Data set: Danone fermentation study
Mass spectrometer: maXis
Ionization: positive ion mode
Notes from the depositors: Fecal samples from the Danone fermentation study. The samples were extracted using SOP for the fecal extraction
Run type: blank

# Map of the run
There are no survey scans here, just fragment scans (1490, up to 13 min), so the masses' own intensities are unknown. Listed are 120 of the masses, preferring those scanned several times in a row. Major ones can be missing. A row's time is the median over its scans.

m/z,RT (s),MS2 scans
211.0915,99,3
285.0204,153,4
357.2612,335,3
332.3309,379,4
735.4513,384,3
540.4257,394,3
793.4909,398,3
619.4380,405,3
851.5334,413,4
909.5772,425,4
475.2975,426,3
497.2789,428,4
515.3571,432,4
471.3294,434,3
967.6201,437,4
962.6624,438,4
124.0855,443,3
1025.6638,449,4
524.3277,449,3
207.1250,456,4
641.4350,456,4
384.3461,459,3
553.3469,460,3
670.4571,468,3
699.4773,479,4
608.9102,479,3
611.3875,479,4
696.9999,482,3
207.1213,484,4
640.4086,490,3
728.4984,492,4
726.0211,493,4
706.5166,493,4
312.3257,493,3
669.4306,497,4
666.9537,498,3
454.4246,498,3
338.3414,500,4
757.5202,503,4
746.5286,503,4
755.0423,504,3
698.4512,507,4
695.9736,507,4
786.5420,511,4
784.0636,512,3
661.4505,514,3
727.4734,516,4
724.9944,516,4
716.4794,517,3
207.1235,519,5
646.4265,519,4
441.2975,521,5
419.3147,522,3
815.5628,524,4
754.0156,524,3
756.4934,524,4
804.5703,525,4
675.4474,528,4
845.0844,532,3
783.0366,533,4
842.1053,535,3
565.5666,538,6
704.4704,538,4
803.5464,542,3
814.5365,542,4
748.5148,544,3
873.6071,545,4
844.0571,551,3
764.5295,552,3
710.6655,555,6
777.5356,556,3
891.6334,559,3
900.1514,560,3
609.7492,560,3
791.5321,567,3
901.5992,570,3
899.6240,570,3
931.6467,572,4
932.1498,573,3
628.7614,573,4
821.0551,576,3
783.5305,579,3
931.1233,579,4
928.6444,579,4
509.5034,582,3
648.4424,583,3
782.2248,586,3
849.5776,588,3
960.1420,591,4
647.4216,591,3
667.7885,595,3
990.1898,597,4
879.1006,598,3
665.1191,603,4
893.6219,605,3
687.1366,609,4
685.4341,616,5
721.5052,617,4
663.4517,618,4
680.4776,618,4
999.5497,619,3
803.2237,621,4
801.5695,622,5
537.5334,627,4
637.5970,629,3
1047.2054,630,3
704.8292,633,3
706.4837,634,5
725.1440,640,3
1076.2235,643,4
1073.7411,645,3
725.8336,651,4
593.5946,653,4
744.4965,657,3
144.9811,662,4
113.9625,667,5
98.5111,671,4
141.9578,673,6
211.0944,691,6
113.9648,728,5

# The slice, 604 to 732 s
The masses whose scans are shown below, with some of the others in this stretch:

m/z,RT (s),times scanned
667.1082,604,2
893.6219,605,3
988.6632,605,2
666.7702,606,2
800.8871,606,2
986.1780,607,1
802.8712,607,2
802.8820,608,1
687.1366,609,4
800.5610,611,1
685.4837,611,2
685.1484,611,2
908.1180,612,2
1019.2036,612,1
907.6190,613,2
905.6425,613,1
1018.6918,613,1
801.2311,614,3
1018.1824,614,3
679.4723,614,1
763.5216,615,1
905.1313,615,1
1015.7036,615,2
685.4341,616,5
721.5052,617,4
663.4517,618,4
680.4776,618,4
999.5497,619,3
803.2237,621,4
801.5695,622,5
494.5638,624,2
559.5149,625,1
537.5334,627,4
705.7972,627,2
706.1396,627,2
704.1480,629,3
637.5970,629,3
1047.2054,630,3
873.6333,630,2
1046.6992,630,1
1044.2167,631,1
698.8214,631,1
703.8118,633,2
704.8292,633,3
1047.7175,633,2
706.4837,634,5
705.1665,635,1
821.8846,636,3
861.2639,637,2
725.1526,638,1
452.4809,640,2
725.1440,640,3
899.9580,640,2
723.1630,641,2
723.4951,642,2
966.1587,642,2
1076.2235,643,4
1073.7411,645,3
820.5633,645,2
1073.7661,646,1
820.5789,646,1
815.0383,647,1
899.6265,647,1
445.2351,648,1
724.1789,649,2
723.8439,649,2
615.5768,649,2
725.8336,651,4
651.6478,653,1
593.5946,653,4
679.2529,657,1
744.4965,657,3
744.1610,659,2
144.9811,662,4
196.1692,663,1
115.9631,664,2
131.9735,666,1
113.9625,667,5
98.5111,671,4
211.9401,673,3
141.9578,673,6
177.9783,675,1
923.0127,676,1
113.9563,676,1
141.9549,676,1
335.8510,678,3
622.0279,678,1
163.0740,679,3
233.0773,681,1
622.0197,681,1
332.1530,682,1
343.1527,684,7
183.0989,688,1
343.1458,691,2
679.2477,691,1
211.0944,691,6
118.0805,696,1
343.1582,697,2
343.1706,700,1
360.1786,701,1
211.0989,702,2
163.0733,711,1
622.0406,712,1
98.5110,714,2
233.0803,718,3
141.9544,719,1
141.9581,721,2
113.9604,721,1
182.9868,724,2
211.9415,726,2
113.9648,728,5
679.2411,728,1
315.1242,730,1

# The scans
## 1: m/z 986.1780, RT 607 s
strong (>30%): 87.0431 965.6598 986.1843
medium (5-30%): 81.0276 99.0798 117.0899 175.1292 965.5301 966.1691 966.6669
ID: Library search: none. Formula: undetermined. Losses from the precursor: HF to 966.1691. By mass alone: 87.0431 C4H7O2+.

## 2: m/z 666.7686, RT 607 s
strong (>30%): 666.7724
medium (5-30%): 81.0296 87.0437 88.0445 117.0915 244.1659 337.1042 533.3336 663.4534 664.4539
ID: Reads as inorganic or metal-containing ion. This scan alone may not settle the call.

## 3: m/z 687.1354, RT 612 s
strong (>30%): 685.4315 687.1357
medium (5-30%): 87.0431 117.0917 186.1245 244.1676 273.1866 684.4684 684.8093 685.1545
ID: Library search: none. Formula: undetermined. By mass alone: 117.0917 C6H13O2+, 87.0431 C4H7O2+.

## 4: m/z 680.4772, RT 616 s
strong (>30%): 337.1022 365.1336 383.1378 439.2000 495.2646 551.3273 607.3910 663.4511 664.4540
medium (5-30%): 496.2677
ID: [M+NH4]+ of C42H63O4P, probably Tris(2,4-di-tert-butylphenyl)phosphate, CC(C)(C)c1ccc(OP(=O)(Oc2ccc(C(C)(C)C)cc2C(C)(C)C)Oc2ccc(C(C)(C)C)cc2C(C)(C)C)c(C(C)(C)C)c1.

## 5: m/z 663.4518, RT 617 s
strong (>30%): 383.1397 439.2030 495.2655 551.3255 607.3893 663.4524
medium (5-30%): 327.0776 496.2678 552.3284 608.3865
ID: Comes out with scan 4, and the two masses fit one molecule, C42H63O4P, as [M+NH4]+ there and [M+H]+ here. Tris(2,4-di-tert-butylphenyl)phosphate, C42H63O4P, [M+H]+, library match (level 2). SMILES CC(C)(C)c1ccc(OP(=O)(Oc2ccc(C(C)(C)C)cc2C(C)(C)C)Oc2ccc(C(C)(C)C)cc2C(C)(C)C)c(C(C)(C)C)c1. Class: Organic acids and derivatives > Organic phosphoric acids and derivatives.
Assigned peaks: 663.4524 precursor; 607.3893 C38H56O4P+; 551.3255 C34H48O4P+; 495.2655 C30H40O4P+; 439.2030 C26H32O4P+; 383.1397 C22H24O4P+; 327.0776 C18H16O4P+

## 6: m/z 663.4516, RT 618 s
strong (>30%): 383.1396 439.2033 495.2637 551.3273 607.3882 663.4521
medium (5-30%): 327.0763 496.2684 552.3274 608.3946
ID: Elutes with scan 4, and the two masses fit one molecule, C42H63O4P, as [M+NH4]+ there and [M+H]+ here. Neutral formula C42H63O4P ([M+H]+); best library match Tris(2,4-di-tert-butylphenyl)phosphate, SMILES CC(C)(C)c1ccc(OP(=O)(Oc2ccc(C(C)(C)C)cc2C(C)(C)C)Oc2ccc(C(C)(C)C)cc2C(C)(C)C)c(C(C)(C)C)c1. Isomers are not excluded. Compound class: Organic acids and derivatives / Organic phosphoric acids and derivatives.
Assigned peaks: 663.4521 precursor; 608.3946 C38H57O4P+•; 607.3882 C38H56O4P+; 551.3273 C34H48O4P+; 495.2637 C30H40O4P+; 439.2033 C26H32O4P+; 383.1396 C22H24O4P+; 327.0763 C18H16O4P+

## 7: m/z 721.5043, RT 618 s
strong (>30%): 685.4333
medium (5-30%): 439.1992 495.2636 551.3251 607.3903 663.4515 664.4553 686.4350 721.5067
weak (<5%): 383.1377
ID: Best ion formula, uncertain: C44H70N2O4P+. Another ion of the same compound would help confirm this. Much of the strong signal is not assigned to this ion.

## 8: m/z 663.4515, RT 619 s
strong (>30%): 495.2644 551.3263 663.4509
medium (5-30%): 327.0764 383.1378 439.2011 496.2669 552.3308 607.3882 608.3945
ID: Appears at about the same time as scan 4, and together they fit one molecule, C42H63O4P, as [M+NH4]+ there and [M+H]+ here. Tris(2,4-di-tert-butylphenyl)phosphate, C42H63O4P, [M+H]+, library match (level 2). SMILES CC(C)(C)c1ccc(OP(=O)(Oc2ccc(C(C)(C)C)cc2C(C)(C)C)Oc2ccc(C(C)(C)C)cc2C(C)(C)C)c(C(C)(C)C)c1 Stereochemistry is not determined. Class: Organic phosphoric acids and derivatives.
Assigned peaks: 663.4509 precursor; 607.3882 C38H56O4P+; 551.3263 C34H48O4P+; 495.2644 C30H40O4P+; 439.2011 C26H32O4P+; 327.0764 C18H16O4P+

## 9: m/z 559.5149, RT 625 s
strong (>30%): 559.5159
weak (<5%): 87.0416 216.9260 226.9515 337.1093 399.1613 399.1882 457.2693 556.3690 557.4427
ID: Best ion formula, uncertain: C34H68N2NaO2+. Another ion of the same compound would help confirm this.

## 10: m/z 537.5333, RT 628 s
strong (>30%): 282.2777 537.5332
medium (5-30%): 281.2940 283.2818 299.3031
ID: Tentatively N-[2-(hexadecanoylamino)ethyl]hexadecanamide, CCCCCCCCCCCCCCCC(=O)NCCNC(=O)CCCCCCCCCCCCCCC or a related isomer (C34H68N2O2, [M+H]+). Likely class: Fatty Acyls.
Assigned peaks: 537.5332 precursor; 282.2777 C18H36NO+; 281.2940 C18H37N2+

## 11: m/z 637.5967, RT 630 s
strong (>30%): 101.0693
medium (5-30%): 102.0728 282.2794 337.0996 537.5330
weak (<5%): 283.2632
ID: Reads as inorganic or metal-containing ion. This scan alone may not settle the call.

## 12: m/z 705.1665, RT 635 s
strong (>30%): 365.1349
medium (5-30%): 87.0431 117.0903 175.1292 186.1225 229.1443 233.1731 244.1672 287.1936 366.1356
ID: Formula C29H32F3N2O13P ([M+H]+), rings plus double bonds: 14. No structure assigned.
Assigned peaks: 233.1731 C12H25O4+; 229.1443 C12H21O4+; 175.1292 C10H17F2+; 117.0903 C6H13O2+; 87.0431 C4H7O2+

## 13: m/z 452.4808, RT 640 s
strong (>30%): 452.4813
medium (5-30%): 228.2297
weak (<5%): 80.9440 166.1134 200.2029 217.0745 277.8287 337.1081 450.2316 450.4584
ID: Best ion formula, uncertain: C30H62NO+. This scan alone may not settle the call.

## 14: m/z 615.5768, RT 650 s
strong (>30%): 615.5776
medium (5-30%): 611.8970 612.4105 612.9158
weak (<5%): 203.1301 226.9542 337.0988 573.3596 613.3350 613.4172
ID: Best ion formula, uncertain: C38H76N2NaO2+. Another ion of the same compound would help confirm this.

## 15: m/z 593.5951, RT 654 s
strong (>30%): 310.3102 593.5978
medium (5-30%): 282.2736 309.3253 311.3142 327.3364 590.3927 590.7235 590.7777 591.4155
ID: Tentatively CCCCCCCCCCCCCCCCCC(=O)NCCNC(=O)CCCCCCCCCCCCCCCCC or a related isomer (C38H76N2O2, [M+H]+). This scan alone may not settle the call.
Assigned peaks: 593.5978 precursor; 327.3364 C20H43N2O+; 310.3102 C20H40NO+; 309.3253 C20H41N2+

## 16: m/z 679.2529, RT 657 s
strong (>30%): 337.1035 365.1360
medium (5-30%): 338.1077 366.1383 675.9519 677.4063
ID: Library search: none. Formula candidates: C26H44N2NaO17+ 0.11.

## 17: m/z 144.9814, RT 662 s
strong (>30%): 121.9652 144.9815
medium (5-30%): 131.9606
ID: Reads as inorganic or metal-containing ion.

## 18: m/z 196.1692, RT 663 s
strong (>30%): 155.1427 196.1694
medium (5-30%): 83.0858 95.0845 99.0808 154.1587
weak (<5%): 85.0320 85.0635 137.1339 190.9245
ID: Best ion formula, uncertain: C12H22NO+.
Assigned peaks: 196.1694 precursor; 155.1427 C10H19O+; 154.1587 C10H20N+; 99.0808 C6H11O+; 95.0845 C7H11+; 83.0858 C6H11+

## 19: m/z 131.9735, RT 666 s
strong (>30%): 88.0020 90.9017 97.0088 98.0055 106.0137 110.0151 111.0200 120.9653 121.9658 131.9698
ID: Reads as inorganic or metal-containing ion. This scan alone may not settle the call.

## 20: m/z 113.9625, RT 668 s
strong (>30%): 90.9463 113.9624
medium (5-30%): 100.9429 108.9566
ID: Reads as inorganic or metal-containing ion.

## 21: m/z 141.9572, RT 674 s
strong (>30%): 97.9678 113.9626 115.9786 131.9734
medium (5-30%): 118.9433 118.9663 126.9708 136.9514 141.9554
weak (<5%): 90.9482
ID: Reads as inorganic or metal-containing ion.

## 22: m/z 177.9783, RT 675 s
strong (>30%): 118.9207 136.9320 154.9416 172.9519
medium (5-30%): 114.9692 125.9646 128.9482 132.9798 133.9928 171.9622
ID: Reads as inorganic or metal-containing ion.

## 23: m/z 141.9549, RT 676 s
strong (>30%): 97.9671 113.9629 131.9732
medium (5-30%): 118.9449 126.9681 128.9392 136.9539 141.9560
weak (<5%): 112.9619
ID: Reads as inorganic or metal-containing ion.

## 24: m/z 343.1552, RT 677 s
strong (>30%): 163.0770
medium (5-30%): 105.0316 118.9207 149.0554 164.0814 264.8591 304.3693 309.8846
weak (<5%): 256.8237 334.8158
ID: Best ion formula, uncertain: C20H23O5+.

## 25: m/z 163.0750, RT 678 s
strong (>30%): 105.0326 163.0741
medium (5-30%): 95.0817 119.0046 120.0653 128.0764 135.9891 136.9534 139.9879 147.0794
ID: Ion C10H11O2+, likely [M+H]+ of C10H10O2; structure open.
Assigned peaks: 163.0741 precursor; 105.0326 C7H5O+
Chance of each structure for C10H10O2 [M+H]+: 6-(furan-2-yl)hex-5-yn-2-one, CC(=O)CCC#Cc1ccco1: 16%; Benzoylacetone, CC(=O)CC(=O)c1ccccc1: 14%; Allyl benzoate, C=CCOC(=O)c1ccccc1: 12%; not listed: 58%

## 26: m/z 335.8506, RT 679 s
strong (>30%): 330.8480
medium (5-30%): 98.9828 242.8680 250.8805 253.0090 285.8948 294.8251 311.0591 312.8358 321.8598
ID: Reads as inorganic or metal-containing ion.

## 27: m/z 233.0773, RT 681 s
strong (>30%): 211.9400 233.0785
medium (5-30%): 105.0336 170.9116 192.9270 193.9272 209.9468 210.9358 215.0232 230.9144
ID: Best ion formula, uncertain: C11H14NaO4+. Another ion of the same compound would help confirm this. Much of the strong signal is not assigned to this ion.

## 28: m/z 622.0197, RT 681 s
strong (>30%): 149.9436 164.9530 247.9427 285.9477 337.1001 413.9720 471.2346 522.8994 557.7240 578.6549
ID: Reads as inorganic or metal-containing ion.

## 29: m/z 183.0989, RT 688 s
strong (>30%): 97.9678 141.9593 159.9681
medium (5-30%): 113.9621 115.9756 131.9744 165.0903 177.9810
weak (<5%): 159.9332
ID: Reads as inorganic or metal-containing ion.

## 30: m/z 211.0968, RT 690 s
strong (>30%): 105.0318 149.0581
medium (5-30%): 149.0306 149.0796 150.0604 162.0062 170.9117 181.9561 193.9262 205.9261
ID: The ion is C11H15O4+. This scan alone may not settle the call. Much of the strong signal is not assigned to this ion.

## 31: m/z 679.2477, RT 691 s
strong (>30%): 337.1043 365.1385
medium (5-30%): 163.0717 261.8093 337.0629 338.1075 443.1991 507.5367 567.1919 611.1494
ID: Best ion formula, uncertain: C35H35N8O5S+. This scan alone may not settle the call.
Chance of each structure for C35H34N8O5S [M+H]+: [C-]#[N+]C(=Cc1cc2c(s1)-c1ccc(N(C)CCOC(=O)NCc3ccc(COc4nc(N)nc5nc[nH]c45)cc3)cc1C2(C)C)C(=O)OC: 19%; COC(=O)C(C#N)=Cc1cc2c(s1)-c1ccc(N(C)CCOC(=O)NCc3ccc(COc4nc(N)nc5nc[nH]c45)cc3)cc1C2(C)C: 7%; not listed: 74%

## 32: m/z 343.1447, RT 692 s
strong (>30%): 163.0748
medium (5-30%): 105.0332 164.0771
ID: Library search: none. Formula candidates: C22H19N2O2+ 0.17.

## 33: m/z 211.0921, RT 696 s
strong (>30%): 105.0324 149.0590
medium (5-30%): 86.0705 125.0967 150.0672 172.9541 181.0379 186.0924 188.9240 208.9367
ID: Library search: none. Formula: undetermined. By mass alone: 125.0967 C8H13O+, 86.0705 C3H8N3+.

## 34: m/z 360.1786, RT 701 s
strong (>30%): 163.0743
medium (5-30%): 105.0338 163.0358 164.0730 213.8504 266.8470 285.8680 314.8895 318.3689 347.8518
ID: Best ion formula, uncertain: C20H26NO5+. This scan alone may not settle the call.
Assigned peaks: 163.0743 C10H11O2+; 105.0338 C7H5O+

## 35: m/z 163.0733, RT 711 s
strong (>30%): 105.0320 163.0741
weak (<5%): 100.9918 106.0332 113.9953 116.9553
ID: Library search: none. Formula: undetermined.

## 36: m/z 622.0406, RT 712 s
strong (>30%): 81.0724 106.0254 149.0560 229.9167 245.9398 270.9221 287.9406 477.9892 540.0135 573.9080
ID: Reads as inorganic or metal-containing ion.

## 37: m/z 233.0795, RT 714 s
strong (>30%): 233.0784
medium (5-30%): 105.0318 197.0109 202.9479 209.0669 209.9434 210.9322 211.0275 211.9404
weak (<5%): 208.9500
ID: Best ion formula, uncertain: C11H14NaO4+. This scan alone may not settle the call.

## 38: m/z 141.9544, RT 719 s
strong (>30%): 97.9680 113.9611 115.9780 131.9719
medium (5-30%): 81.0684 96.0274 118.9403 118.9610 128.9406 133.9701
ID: Reads as inorganic or metal-containing ion.

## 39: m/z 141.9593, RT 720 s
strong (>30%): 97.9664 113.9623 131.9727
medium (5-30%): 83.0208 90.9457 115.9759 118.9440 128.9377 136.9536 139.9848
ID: Reads as inorganic or metal-containing ion.

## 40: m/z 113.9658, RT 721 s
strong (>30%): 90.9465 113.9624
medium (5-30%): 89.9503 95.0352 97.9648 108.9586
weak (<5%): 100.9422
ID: Probably not a sample metabolite as such: iron adduct ion, FeC2H4NO+.

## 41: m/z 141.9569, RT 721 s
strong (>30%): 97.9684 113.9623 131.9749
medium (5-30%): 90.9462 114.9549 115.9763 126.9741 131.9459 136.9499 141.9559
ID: Reads as inorganic or metal-containing ion.

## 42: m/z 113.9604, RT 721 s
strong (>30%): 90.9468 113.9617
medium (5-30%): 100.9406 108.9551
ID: Reads as inorganic or metal-containing ion. This scan alone may not settle the call.

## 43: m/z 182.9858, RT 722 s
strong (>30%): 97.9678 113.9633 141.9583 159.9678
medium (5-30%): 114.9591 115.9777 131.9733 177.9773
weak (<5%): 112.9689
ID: Reads as inorganic or metal-containing ion.

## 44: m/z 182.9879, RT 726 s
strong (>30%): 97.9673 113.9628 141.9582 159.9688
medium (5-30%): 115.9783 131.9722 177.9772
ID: Reads as inorganic or metal-containing ion.

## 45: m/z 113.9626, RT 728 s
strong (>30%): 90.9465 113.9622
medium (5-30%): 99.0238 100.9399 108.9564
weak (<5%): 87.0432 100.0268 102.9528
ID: Reads as inorganic or metal-containing ion.

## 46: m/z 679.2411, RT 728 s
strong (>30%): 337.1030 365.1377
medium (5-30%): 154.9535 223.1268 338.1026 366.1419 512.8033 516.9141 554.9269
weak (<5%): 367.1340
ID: Best ion formula, uncertain: C35H35N8O5S+. This scan alone may not settle the call.
Chance of each structure for C35H34N8O5S [M+H]+: [C-]#[N+]C(=Cc1cc2c(s1)-c1ccc(N(C)CCOC(=O)NCc3ccc(COc4nc(N)nc5nc[nH]c45)cc3)cc1C2(C)C)C(=O)OC: 19%; COC(=O)C(C#N)=Cc1cc2c(s1)-c1ccc(N(C)CCOC(=O)NCc3ccc(COc4nc(N)nc5nc[nH]c45)cc3)cc1C2(C)C: 7%; not listed: 74%

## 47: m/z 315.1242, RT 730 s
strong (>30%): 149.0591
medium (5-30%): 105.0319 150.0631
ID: Likely Diethylene glycol dibenzoate, O=C(OCCOCCOC(=O)c1ccccc1)c1ccccc1 or a close isomer (C18H18O5, [M+H]+).
Assigned peaks: 149.0591 C9H9O2+
Chance of each structure for C18H18O5 [M+H]+: Diethylene glycol dibenzoate, O=C(OCCOCCOC(=O)c1ccccc1)c1ccccc1: 42%; not listed: 58%

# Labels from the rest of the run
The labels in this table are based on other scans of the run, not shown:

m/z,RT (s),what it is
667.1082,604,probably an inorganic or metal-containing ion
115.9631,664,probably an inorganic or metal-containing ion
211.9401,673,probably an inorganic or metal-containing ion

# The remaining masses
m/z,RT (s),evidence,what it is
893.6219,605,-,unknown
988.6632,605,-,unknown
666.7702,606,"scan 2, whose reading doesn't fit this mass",unknown
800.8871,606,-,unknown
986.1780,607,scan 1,unknown
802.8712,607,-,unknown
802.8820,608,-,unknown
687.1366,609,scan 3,unknown
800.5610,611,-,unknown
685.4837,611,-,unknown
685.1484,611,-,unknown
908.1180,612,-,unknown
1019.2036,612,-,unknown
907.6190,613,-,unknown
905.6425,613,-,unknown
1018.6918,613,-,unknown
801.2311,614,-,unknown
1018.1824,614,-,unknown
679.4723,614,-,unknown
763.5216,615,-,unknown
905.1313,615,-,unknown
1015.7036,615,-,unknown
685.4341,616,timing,"probably [M+Na]+ of the molecule that gives 663.4517 (putatively Tris(2,4-di-tert-butylphenyl)phosphate), usually a lab contaminant"
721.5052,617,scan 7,tentatively C44H70N2O4P+ (the spectrum may be mixed)
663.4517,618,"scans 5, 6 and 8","putatively Tris(2,4-di-tert-butylphenyl)phosphate, C42H63O4P [M+H]+, usually a lab contaminant"
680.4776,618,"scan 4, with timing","probably [M+NH4]+ of the molecule that gives 663.4517 (putatively Tris(2,4-di-tert-butylphenyl)phosphate), usually a lab contaminant"
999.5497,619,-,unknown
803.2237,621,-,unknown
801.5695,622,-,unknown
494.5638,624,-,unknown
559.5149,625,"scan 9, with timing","probably [M+Na]+ of the molecule that gives 537.5334 (tentatively N-[2-(hexadecanoylamino)ethyl]hexadecanamide or an isomer), usually a lab contaminant"
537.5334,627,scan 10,"tentatively N-[2-(hexadecanoylamino)ethyl]hexadecanamide or an isomer, C34H68N2O2 [M+H]+, usually a lab contaminant"
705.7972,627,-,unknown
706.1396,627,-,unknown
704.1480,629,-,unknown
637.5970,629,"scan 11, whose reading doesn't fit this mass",unknown
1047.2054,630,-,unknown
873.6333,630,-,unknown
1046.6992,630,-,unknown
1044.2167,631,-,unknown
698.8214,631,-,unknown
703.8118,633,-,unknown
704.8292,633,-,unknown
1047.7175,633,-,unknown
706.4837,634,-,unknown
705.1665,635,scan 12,probably C29H32F3N2O13P [M+H]+
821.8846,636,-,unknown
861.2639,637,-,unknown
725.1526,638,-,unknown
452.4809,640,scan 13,tentatively C30H62NO+
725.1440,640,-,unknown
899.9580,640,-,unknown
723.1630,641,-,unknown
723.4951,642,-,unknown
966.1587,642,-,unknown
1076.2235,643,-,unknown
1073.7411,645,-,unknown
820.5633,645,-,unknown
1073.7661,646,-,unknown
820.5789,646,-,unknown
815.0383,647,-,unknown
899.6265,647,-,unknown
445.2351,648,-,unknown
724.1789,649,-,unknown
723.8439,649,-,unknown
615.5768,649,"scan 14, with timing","probably [M+Na]+ of the molecule that gives 593.5946 (C38H76N2O2), usually a lab contaminant"
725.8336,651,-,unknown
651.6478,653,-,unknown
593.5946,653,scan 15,"tentatively CCCCCCCCCCCCCCCCCC(=O)NCCNC(=O)CCCCCCCCCCCCCCCCC or an isomer, C38H76N2O2 [M+H]+, usually a lab contaminant"
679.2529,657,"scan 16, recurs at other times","unknown (perhaps background, or a peak's tail)"
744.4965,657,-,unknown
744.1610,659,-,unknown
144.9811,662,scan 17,probably an inorganic or metal-containing ion
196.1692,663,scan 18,tentatively C12H22NO+
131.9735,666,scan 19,probably an inorganic or metal-containing ion
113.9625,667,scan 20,probably an inorganic or metal-containing ion
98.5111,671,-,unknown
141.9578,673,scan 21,probably an inorganic or metal-containing ion
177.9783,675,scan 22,probably an inorganic or metal-containing ion
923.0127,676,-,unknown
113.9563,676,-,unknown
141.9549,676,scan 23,probably an inorganic or metal-containing ion
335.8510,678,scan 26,probably an inorganic or metal-containing ion
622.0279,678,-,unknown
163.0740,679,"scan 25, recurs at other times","probably C10H10O2 [M+H]+ (perhaps background, or a peak's tail)"
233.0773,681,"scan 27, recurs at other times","tentatively C11H14NaO4+ (the spectrum may be mixed) (perhaps background, or a peak's tail)"
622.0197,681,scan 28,probably an inorganic or metal-containing ion
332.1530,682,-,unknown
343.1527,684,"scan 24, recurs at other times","tentatively C20H23O5+ (perhaps background, or a peak's tail)"
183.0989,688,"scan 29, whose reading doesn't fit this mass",unknown
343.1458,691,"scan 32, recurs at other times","unknown (perhaps background, or a peak's tail)"
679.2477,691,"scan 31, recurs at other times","tentatively C35H35N8O5S+ (perhaps background, or a peak's tail)"
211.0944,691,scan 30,probably C11H15O4+ (the spectrum may be mixed)
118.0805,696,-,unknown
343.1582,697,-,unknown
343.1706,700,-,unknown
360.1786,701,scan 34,tentatively C20H26NO5+
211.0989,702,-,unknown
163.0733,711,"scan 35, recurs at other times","unknown (perhaps background, or a peak's tail)"
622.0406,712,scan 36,probably an inorganic or metal-containing ion
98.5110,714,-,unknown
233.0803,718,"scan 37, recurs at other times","tentatively C11H14NaO4+ (perhaps background, or a peak's tail)"
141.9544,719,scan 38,probably an inorganic or metal-containing ion
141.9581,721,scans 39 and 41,probably an inorganic or metal-containing ion
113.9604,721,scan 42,probably an inorganic or metal-containing ion
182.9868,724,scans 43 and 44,probably an inorganic or metal-containing ion
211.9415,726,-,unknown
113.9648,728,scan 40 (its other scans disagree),probably an iron adduct ion
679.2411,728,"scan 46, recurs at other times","tentatively C35H35N8O5S+ (perhaps background, or a peak's tail)"
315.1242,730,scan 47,"likely Diethylene glycol dibenzoate or an isomer, C18H18O5 [M+H]+, usually a lab contaminant"

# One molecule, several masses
- At 618 s, 3 masses probably come from one molecule, putatively Tris(2,4-di-tert-butylphenyl)phosphate (C42H63O4P), usually a lab contaminant: 663.4517 [M+H]+, 685.4341 [M+Na]+ and 680.4776 [M+NH4]+.
- At 627 s, 2 masses probably come from one molecule, tentatively N-[2-(hexadecanoylamino)ethyl]hexadecanamide or an isomer (C34H68N2O2), usually a lab contaminant: 537.5334 [M+H]+ and 559.5149 [M+Na]+.
- At 653 s, 2 masses probably come from one molecule, tentatively CCCCCCCCCCCCCCCCCC(=O)NCCNC(=O)CCCCCCCCCCCCCCCCC or an isomer (C38H76N2O2), usually a lab contaminant: 593.5946 [M+H]+ and 615.5768 [M+Na]+.